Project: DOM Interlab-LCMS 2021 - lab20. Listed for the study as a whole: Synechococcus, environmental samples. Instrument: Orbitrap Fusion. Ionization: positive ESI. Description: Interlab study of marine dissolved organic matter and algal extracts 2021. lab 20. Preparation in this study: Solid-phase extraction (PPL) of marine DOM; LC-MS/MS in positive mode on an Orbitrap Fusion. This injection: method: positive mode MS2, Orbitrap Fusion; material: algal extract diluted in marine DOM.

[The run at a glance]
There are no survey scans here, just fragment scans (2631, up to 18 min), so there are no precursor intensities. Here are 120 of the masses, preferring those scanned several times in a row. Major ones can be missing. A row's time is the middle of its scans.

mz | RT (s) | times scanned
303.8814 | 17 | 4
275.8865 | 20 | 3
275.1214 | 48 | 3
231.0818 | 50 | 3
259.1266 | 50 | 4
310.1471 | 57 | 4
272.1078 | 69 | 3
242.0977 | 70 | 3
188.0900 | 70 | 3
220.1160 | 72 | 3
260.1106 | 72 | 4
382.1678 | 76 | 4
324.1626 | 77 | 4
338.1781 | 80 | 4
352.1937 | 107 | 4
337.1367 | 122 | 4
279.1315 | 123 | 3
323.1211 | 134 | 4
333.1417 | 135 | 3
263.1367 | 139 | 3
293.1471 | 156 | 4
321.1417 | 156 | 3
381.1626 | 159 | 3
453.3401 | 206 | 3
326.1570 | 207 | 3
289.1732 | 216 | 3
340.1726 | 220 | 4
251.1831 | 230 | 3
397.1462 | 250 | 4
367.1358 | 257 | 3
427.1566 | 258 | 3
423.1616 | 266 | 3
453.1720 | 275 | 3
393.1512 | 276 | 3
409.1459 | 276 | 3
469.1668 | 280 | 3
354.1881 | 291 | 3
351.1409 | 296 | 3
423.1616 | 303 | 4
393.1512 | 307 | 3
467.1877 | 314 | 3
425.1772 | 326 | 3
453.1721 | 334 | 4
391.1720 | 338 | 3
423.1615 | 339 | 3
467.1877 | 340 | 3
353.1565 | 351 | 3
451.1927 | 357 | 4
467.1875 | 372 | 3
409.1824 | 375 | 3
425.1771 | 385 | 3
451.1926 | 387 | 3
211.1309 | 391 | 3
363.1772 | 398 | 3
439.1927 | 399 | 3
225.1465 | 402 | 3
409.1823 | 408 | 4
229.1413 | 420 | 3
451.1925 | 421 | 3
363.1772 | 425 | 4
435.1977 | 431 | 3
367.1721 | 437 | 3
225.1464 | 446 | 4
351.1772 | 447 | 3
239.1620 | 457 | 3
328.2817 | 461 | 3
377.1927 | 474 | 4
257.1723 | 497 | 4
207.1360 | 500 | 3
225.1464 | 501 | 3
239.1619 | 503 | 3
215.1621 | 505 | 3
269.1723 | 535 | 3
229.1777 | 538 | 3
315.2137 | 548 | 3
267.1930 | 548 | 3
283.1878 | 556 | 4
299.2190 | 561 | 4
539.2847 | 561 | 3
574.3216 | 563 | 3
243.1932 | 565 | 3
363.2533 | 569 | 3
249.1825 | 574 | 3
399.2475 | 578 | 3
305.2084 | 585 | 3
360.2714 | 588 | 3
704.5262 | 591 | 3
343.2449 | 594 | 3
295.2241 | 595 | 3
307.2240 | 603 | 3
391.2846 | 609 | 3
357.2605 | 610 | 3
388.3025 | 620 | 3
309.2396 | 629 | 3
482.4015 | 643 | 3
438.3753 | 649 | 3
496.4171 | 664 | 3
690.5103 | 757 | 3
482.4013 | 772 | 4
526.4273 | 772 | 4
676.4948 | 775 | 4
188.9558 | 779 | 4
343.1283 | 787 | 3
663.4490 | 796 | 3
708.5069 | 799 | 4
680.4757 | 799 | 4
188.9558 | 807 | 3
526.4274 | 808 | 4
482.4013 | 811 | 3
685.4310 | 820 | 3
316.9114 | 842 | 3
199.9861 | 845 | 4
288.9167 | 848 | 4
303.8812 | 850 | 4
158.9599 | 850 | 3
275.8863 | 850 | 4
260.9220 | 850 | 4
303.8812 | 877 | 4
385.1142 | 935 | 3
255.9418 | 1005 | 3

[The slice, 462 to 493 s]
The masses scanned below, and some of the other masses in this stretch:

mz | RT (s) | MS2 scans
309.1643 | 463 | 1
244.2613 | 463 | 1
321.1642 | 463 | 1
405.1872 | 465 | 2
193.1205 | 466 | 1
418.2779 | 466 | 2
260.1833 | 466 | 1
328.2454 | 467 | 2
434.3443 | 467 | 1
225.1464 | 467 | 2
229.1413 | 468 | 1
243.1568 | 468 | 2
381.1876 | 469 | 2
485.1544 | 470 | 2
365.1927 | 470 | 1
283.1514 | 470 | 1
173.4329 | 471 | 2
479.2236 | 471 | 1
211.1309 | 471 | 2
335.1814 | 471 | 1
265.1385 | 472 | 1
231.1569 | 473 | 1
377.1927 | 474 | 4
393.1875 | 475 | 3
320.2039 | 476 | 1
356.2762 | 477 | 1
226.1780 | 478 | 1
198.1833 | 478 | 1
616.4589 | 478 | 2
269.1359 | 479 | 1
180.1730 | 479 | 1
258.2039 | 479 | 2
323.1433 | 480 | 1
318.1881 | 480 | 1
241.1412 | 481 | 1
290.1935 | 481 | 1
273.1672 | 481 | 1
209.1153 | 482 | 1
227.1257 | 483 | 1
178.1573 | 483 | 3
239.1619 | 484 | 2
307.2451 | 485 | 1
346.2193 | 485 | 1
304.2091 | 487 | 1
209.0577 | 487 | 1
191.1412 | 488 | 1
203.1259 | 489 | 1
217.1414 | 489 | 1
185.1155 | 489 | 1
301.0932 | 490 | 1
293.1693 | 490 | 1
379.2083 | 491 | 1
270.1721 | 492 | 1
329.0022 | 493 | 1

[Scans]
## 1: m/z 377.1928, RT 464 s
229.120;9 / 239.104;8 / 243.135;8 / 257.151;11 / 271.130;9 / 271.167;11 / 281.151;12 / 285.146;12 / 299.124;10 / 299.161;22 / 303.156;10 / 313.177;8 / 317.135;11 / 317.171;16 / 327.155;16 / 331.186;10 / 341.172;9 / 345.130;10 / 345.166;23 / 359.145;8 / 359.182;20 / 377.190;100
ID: Likely formula C21H28O6 ([M+H]+, ion C21H29O6+). Estimated probability 0.89.
Peak assignments:
  377.190: precursor
  359.182: C21H27O5+ loss of H2O
  345.166: C20H25O5+ loss of CH4O
  341.172: C21H25O4+ loss of 2 H2O
  331.186: C20H27O4+ loss of CH2O2
  327.155: C20H23O4+
  317.171: C19H25O4+ loss of C2H4O2
  317.135: C18H21O5+ loss of C3H8O
  313.177: C20H25O3+ loss of CH2O2 + H2O
  303.156: C18H23O4+ loss of C3H6O2
  299.161: C19H23O3+ loss of C2H6O3
  299.124: C18H19O4+
  285.146: C18H21O3+ loss of C3H8O3
  281.151: C19H21O2+
  271.167: C18H23O2+
  271.130: C17H19O3+
  257.151: C17H21O2+
  243.135: C16H19O2+
  229.120: C15H17O2+

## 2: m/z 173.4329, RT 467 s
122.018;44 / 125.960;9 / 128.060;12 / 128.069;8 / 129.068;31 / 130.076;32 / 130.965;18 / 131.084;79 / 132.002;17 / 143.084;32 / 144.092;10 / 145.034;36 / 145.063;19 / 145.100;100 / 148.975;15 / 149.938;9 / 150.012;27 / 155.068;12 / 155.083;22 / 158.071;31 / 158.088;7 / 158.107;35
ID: Not annotated.

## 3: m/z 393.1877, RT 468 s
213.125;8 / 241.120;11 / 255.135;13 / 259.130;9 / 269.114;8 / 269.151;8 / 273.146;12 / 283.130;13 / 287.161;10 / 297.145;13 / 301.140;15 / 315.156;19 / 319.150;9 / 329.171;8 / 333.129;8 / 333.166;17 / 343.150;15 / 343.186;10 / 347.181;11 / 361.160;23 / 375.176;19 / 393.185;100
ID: Likely formula C21H28O7 ([M+H]+, ion C21H29O7+). Estimated probability 0.84.
Peak assignments:
  393.185: precursor
  375.176: C21H27O6+ loss of H2O
  361.160: C20H25O6+ loss of CH4O
  347.181: C20H27O5+ loss of CH2O2
  343.150: C20H23O5+
  333.166: C19H25O5+ loss of C2H4O2
  333.129: C18H21O6+ loss of C3H8O
  329.171: C20H25O4+ loss of CH2O2 + H2O
  319.150: C18H23O5+ loss of C3H6O2
  315.156: C19H23O4+ loss of C2H6O3
  301.140: C18H21O4+ loss of C3H8O3
  297.145: C19H21O3+
  287.161: C18H23O3+
  283.130: C18H19O3+
  273.146: C17H21O3+
  269.151: C18H21O2+
  259.130: C16H19O3+
  255.135: C17H19O2+
  241.120: C16H17O2+
  213.125: C15H17O+

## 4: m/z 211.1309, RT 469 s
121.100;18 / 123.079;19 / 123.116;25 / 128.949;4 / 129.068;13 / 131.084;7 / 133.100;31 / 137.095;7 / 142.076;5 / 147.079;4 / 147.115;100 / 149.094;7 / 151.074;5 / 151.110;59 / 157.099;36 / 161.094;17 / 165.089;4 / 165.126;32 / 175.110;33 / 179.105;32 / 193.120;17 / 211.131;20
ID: Likely formula C12H18O3 ([M+H]+, ion C12H19O3+). Estimated probability 0.85.
Structure candidates for C12H18O3 [M+H]+, most likely first:
  Jasmonic acid, CCC=CCC1C(=O)CCC1CC(=O)O: 0.16
  1-oxacyclotridec-9-ene-2,13-dione, O=C1CCC=CCCCCCCC(=O)O1: 0.06
  3-(2-cyclohexylethyl)oxolane-2,5-dione, O=C1CC(CCC2CCCCC2)C(=O)O1: 0.05
  4-(1-methylcyclohexyl)oxane-2,6-dione, CC1(C2CC(=O)OC(=O)C2)CCCCC1: 0.04
  Dihydro-3-(2-octenyl)-2,5-furandione, CCCCCC=CCC1CC(=O)OC1=O: 0.03
  something else: 0.66
Peak assignments:
  211.131: precursor
  193.120: C12H17O2+ loss of H2O
  179.105: C11H15O2+ loss of CH4O
  175.110: C12H15O+ loss of 2 H2O
  165.126: C11H17O+ loss of CH2O2
  165.089: C10H13O2+ loss of C2H6O
  161.094: C11H13O+
  157.099: C12H13+ loss of 3 H2O
  151.110: C10H15O+ loss of C2H4O2
  151.074: C9H11O2+ loss of C3H8O
  149.094: C10H13O+ loss of C2H6O2
  147.115: C11H15+ loss of CH2O2 + H2O
  147.079: C10H11O+
  137.095: C9H13O+ loss of C3H6O2
  133.100: C10H13+ loss of C2H6O3
  131.084: C10H11+
  129.068: C10H9+
  123.116: C9H15+ loss of C3H4O3
  123.079: C8H11O+ loss of C4H8O2
  121.100: C9H13+ loss of C3H6O3

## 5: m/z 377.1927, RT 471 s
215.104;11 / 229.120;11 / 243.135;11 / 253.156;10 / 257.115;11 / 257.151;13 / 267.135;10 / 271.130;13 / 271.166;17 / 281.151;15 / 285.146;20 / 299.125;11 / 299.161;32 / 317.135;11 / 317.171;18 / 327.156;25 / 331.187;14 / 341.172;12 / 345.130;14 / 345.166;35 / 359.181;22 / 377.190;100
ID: Likely formula C21H28O6 ([M+H]+, ion C21H29O6+). Estimated probability 0.89.
Peak assignments:
  377.190: precursor
  359.181: C21H27O5+ loss of H2O
  345.166: C20H25O5+ loss of CH4O
  341.172: C21H25O4+ loss of 2 H2O
  331.187: C20H27O4+ loss of CH2O2
  327.156: C20H23O4+
  317.171: C19H25O4+ loss of C2H4O2
  317.135: C18H21O5+ loss of C3H8O
  299.161: C19H23O3+ loss of C2H6O3
  299.125: C18H19O4+
  285.146: C18H21O3+ loss of C3H8O3
  281.151: C19H21O2+
  271.166: C18H23O2+
  271.130: C17H19O3+
  267.135: C18H19O2+
  257.151: C17H21O2+
  257.115: C16H17O3+
  253.156: C18H21O+
  243.135: C16H19O2+
  229.120: C15H17O2+
  215.104: C14H15O2+

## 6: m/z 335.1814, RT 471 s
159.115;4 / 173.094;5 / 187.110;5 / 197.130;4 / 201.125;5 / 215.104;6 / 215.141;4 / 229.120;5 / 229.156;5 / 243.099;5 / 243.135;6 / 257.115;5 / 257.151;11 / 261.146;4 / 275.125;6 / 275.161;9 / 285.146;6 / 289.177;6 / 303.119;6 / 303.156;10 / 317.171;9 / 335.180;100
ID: Losses from the precursor: H2O to 317.171, CH4O to 303.156, CH2O2 to 289.177, C2H4O2 to 275.161. Ranked ion formulas (unconfirmed): C19H27O5+ 0.87. If C19H27O5+: peaks explained: 317.171 C19H25O4+, 303.156 C18H23O4+, 289.177 C18H25O3+, 285.146 C18H21O3+, 275.161 C17H23O3+, 275.125 C16H19O4+, 261.146 C16H21O3+, 257.151 C17H21O2+, 257.115 C16H17O3+, 243.135 C16H19O2+, 229.156 C16H21O+, 229.120 C15H17O2+, 215.141 C15H19O+, 215.104 C14H15O2+, 201.125 C14H17O+, 197.130 C15H17+, 187.110 C13H15O+, 173.094 C12H13O+, 159.115 C12H15+.

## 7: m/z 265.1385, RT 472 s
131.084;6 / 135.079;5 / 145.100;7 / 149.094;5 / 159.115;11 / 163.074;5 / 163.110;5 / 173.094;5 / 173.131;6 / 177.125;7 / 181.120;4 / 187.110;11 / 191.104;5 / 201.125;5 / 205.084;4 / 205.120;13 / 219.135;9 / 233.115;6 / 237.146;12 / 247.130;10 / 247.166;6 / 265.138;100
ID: Likely formula C13H22O4 ([M+Na]+, ion C13H22NaO4+). Another ion of the same compound would help confirm this. Estimated probability 0.85.
Peak assignments:
  265.138: precursor
  205.120: C13H17O2+
  191.104: C12H15O2+
  187.110: C13H15O+
  181.120: C11H17O2+ loss of C2H5NaO2
  177.125: C12H17O+
  173.131: C13H17+
  173.094: C12H13O+
  163.110: C11H15O+
  163.074: C10H11O2+
  159.115: C12H15+
  149.094: C10H13O+
  145.100: C11H13+
  135.079: C9H11O+
  131.084: C10H11+

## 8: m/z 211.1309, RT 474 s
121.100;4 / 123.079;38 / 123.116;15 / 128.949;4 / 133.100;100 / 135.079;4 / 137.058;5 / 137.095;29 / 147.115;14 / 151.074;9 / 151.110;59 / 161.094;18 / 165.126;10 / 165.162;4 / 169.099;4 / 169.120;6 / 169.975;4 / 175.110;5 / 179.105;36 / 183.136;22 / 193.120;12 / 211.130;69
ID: Ion formula C12H19O3+; adduct and structure open. Estimated probability 1.00.
Peak assignments:
  211.130: precursor
  193.120: C12H17O2+ loss of H2O
  183.136: C11H19O2+ loss of CO
  179.105: C11H15O2+ loss of CH4O
  175.110: C12H15O+ loss of 2 H2O
  169.120: C10H17O2+ loss of C2H2O
  165.126: C11H17O+ loss of CH2O2
  161.094: C11H13O+
  151.110: C10H15O+ loss of C2H4O2
  151.074: C9H11O2+ loss of C3H8O
  147.115: C11H15+ loss of CH2O2 + H2O
  137.095: C9H13O+ loss of C3H6O2
  137.058: C8H9O2+ loss of C4H10O
  133.100: C10H13+ loss of C2H6O3
  123.116: C9H15+ loss of C3H4O3
  123.079: C8H11O+ loss of C4H8O2
  121.100: C9H13+ loss of C3H6O3

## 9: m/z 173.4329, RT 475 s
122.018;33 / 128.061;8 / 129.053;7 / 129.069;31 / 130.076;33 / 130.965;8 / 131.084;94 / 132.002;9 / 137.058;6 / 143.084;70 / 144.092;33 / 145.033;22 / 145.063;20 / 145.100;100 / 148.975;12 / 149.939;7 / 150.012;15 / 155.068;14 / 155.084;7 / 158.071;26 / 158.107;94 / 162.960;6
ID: Unassigned.

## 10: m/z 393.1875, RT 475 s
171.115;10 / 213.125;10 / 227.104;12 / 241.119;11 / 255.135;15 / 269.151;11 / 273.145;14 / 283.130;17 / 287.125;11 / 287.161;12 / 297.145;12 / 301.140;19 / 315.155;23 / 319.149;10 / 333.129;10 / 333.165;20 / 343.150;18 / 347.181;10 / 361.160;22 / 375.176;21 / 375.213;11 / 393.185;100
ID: Likely formula C21H28O7 ([M+H]+, ion C21H29O7+). Estimated probability 0.85.
Peak assignments:
  393.185: precursor
  375.176: C21H27O6+ loss of H2O
  361.160: C20H25O6+ loss of CH4O
  347.181: C20H27O5+ loss of CH2O2
  343.150: C20H23O5+
  333.165: C19H25O5+ loss of C2H4O2
  333.129: C18H21O6+ loss of C3H8O
  315.155: C19H23O4+ loss of C2H6O3
  301.140: C18H21O4+ loss of C3H8O3
  297.145: C19H21O3+
  287.161: C18H23O3+
  287.125: C17H19O4+
  283.130: C18H19O3+
  273.145: C17H21O3+
  269.151: C18H21O2+
  255.135: C17H19O2+
  241.119: C16H17O2+
  227.104: C15H15O2+
  213.125: C15H17O+
  171.115: C13H15+

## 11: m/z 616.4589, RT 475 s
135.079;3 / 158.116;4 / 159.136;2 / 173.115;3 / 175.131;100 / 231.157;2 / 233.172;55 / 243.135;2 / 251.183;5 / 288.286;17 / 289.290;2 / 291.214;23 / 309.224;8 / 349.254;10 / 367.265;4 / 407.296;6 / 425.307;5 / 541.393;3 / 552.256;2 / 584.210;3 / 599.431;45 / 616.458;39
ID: [M+NH4]+ of C30H62O11; probably PPG (10), CC(O)COC(C)COC(C)COC(C)COC(C)COC(C)COC(C)COC(C)COC(C)COC(C)CO or a near isomer. Estimated probability 0.70.
Structure candidates for C30H62O11 [M+NH4]+, most likely first:
  PPG (10), CC(O)COC(C)COC(C)COC(C)COC(C)COC(C)COC(C)COC(C)COC(C)COC(C)CO: 0.27
  something else: 0.73
Peak assignments:
  616.458: precursor
  599.431: C30H63O11+ loss of NH3
  425.307: C21H45O8+
  367.265: C18H39O7+
  309.224: C15H33O6+
  291.214: C15H31O5+
  288.286: C17H38NO2+
  251.183: C12H27O5+
  233.172: C12H25O4+
  175.131: C9H19O3+
  158.116: C8H16NO2+

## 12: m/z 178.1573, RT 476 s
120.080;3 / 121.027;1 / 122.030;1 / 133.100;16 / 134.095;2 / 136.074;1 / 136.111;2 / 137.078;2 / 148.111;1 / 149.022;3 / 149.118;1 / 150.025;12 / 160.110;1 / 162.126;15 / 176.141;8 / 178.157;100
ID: Likely formula C12H19N ([M+H]+, ion C12H20N+). Estimated probability 0.95.
Structure candidates for C12H19N [M+H]+, most likely first:
  2,6-Diisopropylaniline, CC(C)c1cccc(C(C)C)c1N: 0.30
  something else: 0.70
Peak assignments:
  178.157: precursor
  162.126: C11H16N+ loss of CH4
  148.111: C10H14N+ loss of C2H6
  136.111: C9H14N+ loss of C3H6
  134.095: C9H12N+ loss of C3H8
  133.100: C10H13+ loss of C2H7N
  120.080: C8H10N+ loss of C4H10

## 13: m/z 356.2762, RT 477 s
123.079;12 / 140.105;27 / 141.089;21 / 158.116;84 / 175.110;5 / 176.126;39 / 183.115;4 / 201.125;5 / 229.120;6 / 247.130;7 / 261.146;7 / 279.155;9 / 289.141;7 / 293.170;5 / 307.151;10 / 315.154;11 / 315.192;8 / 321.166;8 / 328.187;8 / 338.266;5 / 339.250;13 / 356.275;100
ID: Likely formula C20H37NO4 ([M+H]+, ion C20H38NO4+). Estimated probability 0.78.
Peak assignments:
  356.275: precursor
  339.250: C20H35O4+ loss of NH3
  338.266: C20H36NO3+ loss of H2O
  183.115: C14H15+
  176.126: C8H18NO3+
  175.110: C12H15O+
  158.116: C8H16NO2+
  141.089: C8H13O2+
  140.105: C8H14NO+
  123.079: C8H11O+

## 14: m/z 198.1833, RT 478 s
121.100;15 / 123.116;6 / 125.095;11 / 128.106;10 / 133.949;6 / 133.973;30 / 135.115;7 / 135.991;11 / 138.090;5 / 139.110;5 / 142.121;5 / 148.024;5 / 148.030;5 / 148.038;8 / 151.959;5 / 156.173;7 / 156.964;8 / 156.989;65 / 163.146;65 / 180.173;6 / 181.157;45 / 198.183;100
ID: Ion formula probably C12H24NO+. Possibly formed in the source. Estimated probability 0.89.
Peak assignments:
  198.183: precursor
  181.157: C12H21O+ loss of NH3
  180.173: C12H22N+ loss of H2O
  163.146: C12H19+ loss of H2O + NH3
  156.173: C10H22N+ loss of C2H2O
  142.121: C8H16NO+ loss of C4H8
  139.110: C9H15O+ loss of C3H9N
  135.115: C10H15+
  128.106: C7H14NO+ loss of C5H10
  125.095: C8H13O+ loss of C4H11N
  123.116: C9H15+ loss of C3H9NO
  121.100: C9H13+

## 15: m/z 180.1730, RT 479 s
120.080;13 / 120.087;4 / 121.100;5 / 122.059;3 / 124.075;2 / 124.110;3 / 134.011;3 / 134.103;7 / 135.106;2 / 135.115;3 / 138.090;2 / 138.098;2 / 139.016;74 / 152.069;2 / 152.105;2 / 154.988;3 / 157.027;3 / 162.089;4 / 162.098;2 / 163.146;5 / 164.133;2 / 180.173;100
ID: Ion formula probably C12H22N+. Another ion of the same compound would help confirm this.

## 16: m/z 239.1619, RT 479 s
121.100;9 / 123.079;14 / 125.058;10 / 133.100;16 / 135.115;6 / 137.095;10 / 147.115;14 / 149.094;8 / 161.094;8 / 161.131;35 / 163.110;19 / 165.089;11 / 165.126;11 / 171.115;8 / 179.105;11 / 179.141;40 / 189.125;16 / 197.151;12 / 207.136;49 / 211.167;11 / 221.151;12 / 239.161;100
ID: Ion formula C14H23O3+; adduct and structure open. Estimated probability 1.00.
Peak assignments:
  239.161: precursor
  221.151: C14H21O2+ loss of H2O
  211.167: C13H23O2+ loss of CO
  207.136: C13H19O2+ loss of CH4O
  197.151: C12H21O2+ loss of C2H2O
  189.125: C13H17O+
  179.141: C12H19O+ loss of C2H4O2
  179.105: C11H15O2+ loss of C3H8O
  171.115: C13H15+
  165.126: C11H17O+ loss of C3H6O2
  165.089: C10H13O2+ loss of C4H10O
  163.110: C11H15O+ loss of C3H8O2
  161.131: C12H17+ loss of C2H6O3
  161.094: C11H13O+
  149.094: C10H13O+ loss of C4H10O2
  147.115: C11H15+ loss of C3H8O3
  137.095: C9H13O+
  135.115: C10H15+
  133.100: C10H13+
  125.058: C7H9O2+
  123.079: C8H11O+
  121.100: C9H13+

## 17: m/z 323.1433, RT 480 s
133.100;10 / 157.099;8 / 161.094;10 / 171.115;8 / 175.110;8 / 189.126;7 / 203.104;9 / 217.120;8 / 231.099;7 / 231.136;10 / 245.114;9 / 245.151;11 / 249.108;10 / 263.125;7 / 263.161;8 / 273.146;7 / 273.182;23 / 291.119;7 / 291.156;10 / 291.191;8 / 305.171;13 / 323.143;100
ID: Ion formula probably C15H24NaO6+. Another ion of the same compound would help confirm this. Estimated probability 0.77.
Peak assignments:
  323.143: precursor
  263.125: C15H19O4+
  245.114: C15H17O3+
  231.136: C15H19O2+
  231.099: C14H15O3+
  217.120: C14H17O2+
  203.104: C13H15O2+
  189.126: C13H17O+
  175.110: C12H15O+
  171.115: C13H15+
  161.094: C11H13O+
  157.099: C12H13+
  133.100: C10H13+

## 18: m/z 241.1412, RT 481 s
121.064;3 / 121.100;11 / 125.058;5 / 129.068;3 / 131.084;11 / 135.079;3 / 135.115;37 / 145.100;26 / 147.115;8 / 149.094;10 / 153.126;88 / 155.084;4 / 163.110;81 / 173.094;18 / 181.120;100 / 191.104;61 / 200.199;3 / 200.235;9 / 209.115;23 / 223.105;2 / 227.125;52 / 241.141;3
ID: Ion formula C13H21O4+; adduct and structure open. Estimated probability 0.99.
Peak assignments:
  241.141: precursor
  227.125: C12H19O4+ loss of CH2
  209.115: C12H17O3+ loss of CH4O
  191.104: C12H15O2+
  181.120: C11H17O2+ loss of C2H4O2
  173.094: C12H13O+
  163.110: C11H15O+ loss of C2H6O3
  155.084: C12H11+
  153.126: C10H17O+ loss of C3H4O3
  149.094: C10H13O+ loss of C3H8O3
  147.115: C11H15+ loss of C2H6O4
  145.100: C11H13+
  135.115: C10H15+
  131.084: C10H11+
  125.058: C7H9O2+
  121.100: C9H13+

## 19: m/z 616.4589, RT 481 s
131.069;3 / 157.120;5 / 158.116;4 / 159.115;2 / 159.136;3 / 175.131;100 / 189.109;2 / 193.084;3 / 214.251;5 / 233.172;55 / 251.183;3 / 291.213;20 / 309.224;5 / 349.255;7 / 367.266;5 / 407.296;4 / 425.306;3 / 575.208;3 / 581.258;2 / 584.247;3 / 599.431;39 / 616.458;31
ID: [M+NH4]+ of C30H62O11; probably PPG (10), CC(O)COC(C)COC(C)COC(C)COC(C)COC(C)COC(C)COC(C)COC(C)COC(C)CO or a near isomer. Estimated probability 0.71.
Structure candidates for C30H62O11 [M+NH4]+, most likely first:
  PPG (10), CC(O)COC(C)COC(C)COC(C)COC(C)COC(C)COC(C)COC(C)COC(C)COC(C)CO: 0.27
  something else: 0.73
Peak assignments:
  616.458: precursor
  599.431: C30H63O11+ loss of NH3
  367.266: C18H39O7+
  309.224: C15H33O6+
  291.213: C15H31O5+
  233.172: C12H25O4+
  214.251: C14H32N+
  175.131: C9H19O3+
  157.120: C9H17O2+

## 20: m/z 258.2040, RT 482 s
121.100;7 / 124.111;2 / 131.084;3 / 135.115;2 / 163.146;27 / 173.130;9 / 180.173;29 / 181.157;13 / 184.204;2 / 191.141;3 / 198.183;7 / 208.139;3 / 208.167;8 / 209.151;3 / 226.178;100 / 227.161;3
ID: Ion formula C14H28NO3+; adduct and structure open. Estimated probability 1.00.
Peak assignments:
  226.178: C13H24NO2+ loss of CH4O
  208.167: C13H22NO+
  198.183: C12H24NO+ loss of C2H4O2
  181.157: C12H21O+ loss of C2H7NO2
  180.173: C12H22N+ loss of C2H6O3
  173.130: C13H17+
  163.146: C12H19+
  121.100: C9H13+

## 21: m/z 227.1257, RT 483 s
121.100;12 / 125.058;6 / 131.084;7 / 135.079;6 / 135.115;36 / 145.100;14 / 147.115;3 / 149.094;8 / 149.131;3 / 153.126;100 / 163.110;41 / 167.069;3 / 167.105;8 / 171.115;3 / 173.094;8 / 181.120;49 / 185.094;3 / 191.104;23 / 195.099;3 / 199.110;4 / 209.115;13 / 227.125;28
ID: Ion formula C12H19O4+; adduct and structure open. Estimated probability 1.00.
Peak assignments:
  227.125: precursor
  209.115: C12H17O3+ loss of H2O
  191.104: C12H15O2+ loss of 2 H2O
  181.120: C11H17O2+ loss of CH2O2
  173.094: C12H13O+ loss of 3 H2O
  167.105: C10H15O2+ loss of C2H4O2
  163.110: C11H15O+ loss of CH2O2 + H2O
  153.126: C10H17O+ loss of C2H2O3
  149.094: C10H13O+ loss of C2H6O3
  145.100: C11H13+
  135.115: C10H15+ loss of C2H4O4
  135.079: C9H11O+ loss of C3H8O3
  131.084: C10H11+
  125.058: C7H9O2+
  121.100: C9H13+

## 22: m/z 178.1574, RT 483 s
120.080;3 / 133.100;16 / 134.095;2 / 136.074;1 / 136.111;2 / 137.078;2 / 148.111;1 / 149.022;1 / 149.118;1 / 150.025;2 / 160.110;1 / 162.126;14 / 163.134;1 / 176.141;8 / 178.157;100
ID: Likely formula C12H19N ([M+H]+, ion C12H20N+). Estimated probability 0.98.
Structure candidates for C12H19N [M+H]+, most likely first:
  2,6-Diisopropylaniline, CC(C)c1cccc(C(C)C)c1N: 0.31
  something else: 0.69
Peak assignments:
  178.157: precursor
  162.126: C11H16N+ loss of CH4
  148.111: C10H14N+ loss of C2H6
  136.111: C9H14N+ loss of C3H6
  134.095: C9H12N+ loss of C3H8
  133.100: C10H13+ loss of C2H7N
  120.080: C8H10N+ loss of C4H10

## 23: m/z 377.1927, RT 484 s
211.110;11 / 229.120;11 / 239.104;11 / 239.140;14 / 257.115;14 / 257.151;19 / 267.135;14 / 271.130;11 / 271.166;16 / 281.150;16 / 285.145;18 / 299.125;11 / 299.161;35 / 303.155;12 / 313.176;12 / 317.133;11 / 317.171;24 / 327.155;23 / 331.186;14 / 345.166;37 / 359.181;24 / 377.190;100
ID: Likely formula C21H28O6 ([M+H]+, ion C21H29O6+). Estimated probability 0.89.
Peak assignments:
  377.190: precursor
  359.181: C21H27O5+ loss of H2O
  345.166: C20H25O5+ loss of CH4O
  331.186: C20H27O4+ loss of CH2O2
  327.155: C20H23O4+
  317.171: C19H25O4+ loss of C2H4O2
  313.176: C20H25O3+ loss of CH2O2 + H2O
  303.155: C18H23O4+ loss of C3H6O2
  299.161: C19H23O3+ loss of C2H6O3
  299.125: C18H19O4+
  285.145: C18H21O3+ loss of C3H8O3
  281.150: C19H21O2+
  271.166: C18H23O2+
  271.130: C17H19O3+
  267.135: C18H19O2+
  257.151: C17H21O2+
  257.115: C16H17O3+
  239.140: C17H19O+
  229.120: C15H17O2+
  211.110: C15H15O+

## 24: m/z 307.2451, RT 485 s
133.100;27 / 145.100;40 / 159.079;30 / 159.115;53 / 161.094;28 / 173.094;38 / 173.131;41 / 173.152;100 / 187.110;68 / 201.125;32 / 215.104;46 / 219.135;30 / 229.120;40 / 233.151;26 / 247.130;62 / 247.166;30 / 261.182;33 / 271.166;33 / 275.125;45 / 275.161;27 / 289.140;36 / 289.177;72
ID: Ion formula probably C16H35O5+. The call may need more than this one scan. Much of the strong signal is not assigned to this ion.

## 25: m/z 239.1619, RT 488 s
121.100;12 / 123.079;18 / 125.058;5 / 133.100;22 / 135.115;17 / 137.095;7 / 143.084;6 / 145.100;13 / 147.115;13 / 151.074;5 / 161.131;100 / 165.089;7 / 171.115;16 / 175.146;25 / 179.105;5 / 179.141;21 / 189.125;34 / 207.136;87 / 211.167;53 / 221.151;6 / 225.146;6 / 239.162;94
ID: Ion formula C14H23O3+; adduct and structure open. Estimated probability 1.00.
Peak assignments:
  239.162: precursor
  225.146: C13H21O3+ loss of CH2
  221.151: C14H21O2+ loss of H2O
  211.167: C13H23O2+ loss of CO
  207.136: C13H19O2+ loss of CH4O
  189.125: C13H17O+
  179.141: C12H19O+ loss of C2H4O2
  179.105: C11H15O2+ loss of C3H8O
  175.146: C13H19+ loss of CH2O2 + H2O
  171.115: C13H15+
  165.089: C10H13O2+ loss of C4H10O
  161.131: C12H17+ loss of C2H6O3
  151.074: C9H11O2+ loss of C5H12O
  147.115: C11H15+ loss of C3H8O3
  145.100: C11H13+
  143.084: C11H11+
  137.095: C9H13O+
  135.115: C10H15+
  133.100: C10H13+
  125.058: C7H9O2+
  123.079: C8H11O+
  121.100: C9H13+

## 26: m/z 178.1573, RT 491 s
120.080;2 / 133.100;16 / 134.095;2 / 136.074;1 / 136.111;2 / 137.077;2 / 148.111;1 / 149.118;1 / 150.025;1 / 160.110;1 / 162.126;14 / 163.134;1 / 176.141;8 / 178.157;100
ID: Likely formula C12H19N ([M+H]+, ion C12H20N+). Estimated probability 0.98.
Structure candidates for C12H19N [M+H]+, most likely first:
  2,6-Diisopropylaniline, CC(C)c1cccc(C(C)C)c1N: 0.31
  something else: 0.69
Peak assignments:
  178.157: precursor
  162.126: C11H16N+ loss of CH4
  148.111: C10H14N+ loss of C2H6
  136.111: C9H14N+ loss of C3H6
  134.095: C9H12N+ loss of C3H8
  133.100: C10H13+ loss of C2H7N
  120.080: C8H10N+ loss of C4H10

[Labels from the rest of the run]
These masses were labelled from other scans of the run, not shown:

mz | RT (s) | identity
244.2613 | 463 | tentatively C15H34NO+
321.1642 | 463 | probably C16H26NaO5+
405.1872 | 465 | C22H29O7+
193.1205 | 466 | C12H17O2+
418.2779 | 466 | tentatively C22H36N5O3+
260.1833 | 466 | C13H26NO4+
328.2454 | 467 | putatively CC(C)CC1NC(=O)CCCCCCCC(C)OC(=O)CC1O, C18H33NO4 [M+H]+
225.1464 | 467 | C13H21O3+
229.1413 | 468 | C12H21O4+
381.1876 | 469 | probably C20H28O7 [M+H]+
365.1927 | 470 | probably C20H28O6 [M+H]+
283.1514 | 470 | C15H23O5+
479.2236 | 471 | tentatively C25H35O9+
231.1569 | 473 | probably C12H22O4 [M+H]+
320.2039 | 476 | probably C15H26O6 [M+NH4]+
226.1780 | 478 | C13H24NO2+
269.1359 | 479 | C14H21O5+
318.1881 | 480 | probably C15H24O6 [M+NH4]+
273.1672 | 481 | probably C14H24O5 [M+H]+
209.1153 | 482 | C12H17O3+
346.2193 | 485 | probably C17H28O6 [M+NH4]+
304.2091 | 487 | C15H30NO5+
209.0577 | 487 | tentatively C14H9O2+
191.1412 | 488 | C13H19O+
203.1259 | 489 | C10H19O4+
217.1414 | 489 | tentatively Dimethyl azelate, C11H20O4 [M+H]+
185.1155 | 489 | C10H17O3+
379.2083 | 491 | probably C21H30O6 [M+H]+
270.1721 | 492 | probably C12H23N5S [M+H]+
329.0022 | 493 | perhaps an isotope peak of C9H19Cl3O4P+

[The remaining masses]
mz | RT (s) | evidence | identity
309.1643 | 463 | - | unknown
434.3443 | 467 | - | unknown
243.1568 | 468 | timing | probably [M+H]+ of the molecule that gives 265.1385 (C13H22O4)
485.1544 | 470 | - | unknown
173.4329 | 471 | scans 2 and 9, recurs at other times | unknown (perhaps background, or a peak's tail)
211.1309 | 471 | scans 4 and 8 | probably C12H18O3 [M+H]+
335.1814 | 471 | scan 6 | unknown
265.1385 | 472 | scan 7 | probably C13H22O4 [M+Na]+
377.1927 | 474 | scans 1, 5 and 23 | probably C21H28O6 [M+H]+
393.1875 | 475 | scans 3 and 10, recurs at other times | probably C21H28O7 [M+H]+ (perhaps background, or a peak's tail)
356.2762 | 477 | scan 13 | probably C20H37NO4 [M+H]+
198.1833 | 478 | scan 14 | tentatively C12H24NO+
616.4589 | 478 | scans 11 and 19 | likely PPG (10) or an isomer, C30H62O11 [M+NH4]+, usually a lab contaminant
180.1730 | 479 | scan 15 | tentatively C12H22N+
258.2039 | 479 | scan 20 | C14H28NO3+
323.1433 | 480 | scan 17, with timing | probably [M+Na]+ of the molecule that gives 318.1881 (C15H24O6)
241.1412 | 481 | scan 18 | C13H21O4+
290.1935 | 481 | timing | probably [M+NH4]+ of the molecule that gives 273.1672 (C14H24O5)
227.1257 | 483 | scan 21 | C12H19O4+
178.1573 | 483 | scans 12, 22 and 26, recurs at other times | probably C12H19N [M+H]+ (perhaps background, or a peak's tail)
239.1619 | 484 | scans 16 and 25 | C14H23O3+
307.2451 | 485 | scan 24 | tentatively C16H35O5+ (the spectrum may be mixed)
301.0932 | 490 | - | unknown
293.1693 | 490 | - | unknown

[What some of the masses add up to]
- At 472 s, 2 masses probably come from one molecule, C13H22O4: 265.1385 [M+Na]+ and 243.1568 [M+H]+.
- At 480 s, 2 masses probably come from one molecule, C15H24O6: 318.1881 [M+NH4]+ and 323.1433 [M+Na]+.
- At 481 s, 2 masses probably come from one molecule, C14H24O5: 273.1672 [M+H]+ and 290.1935 [M+NH4]+.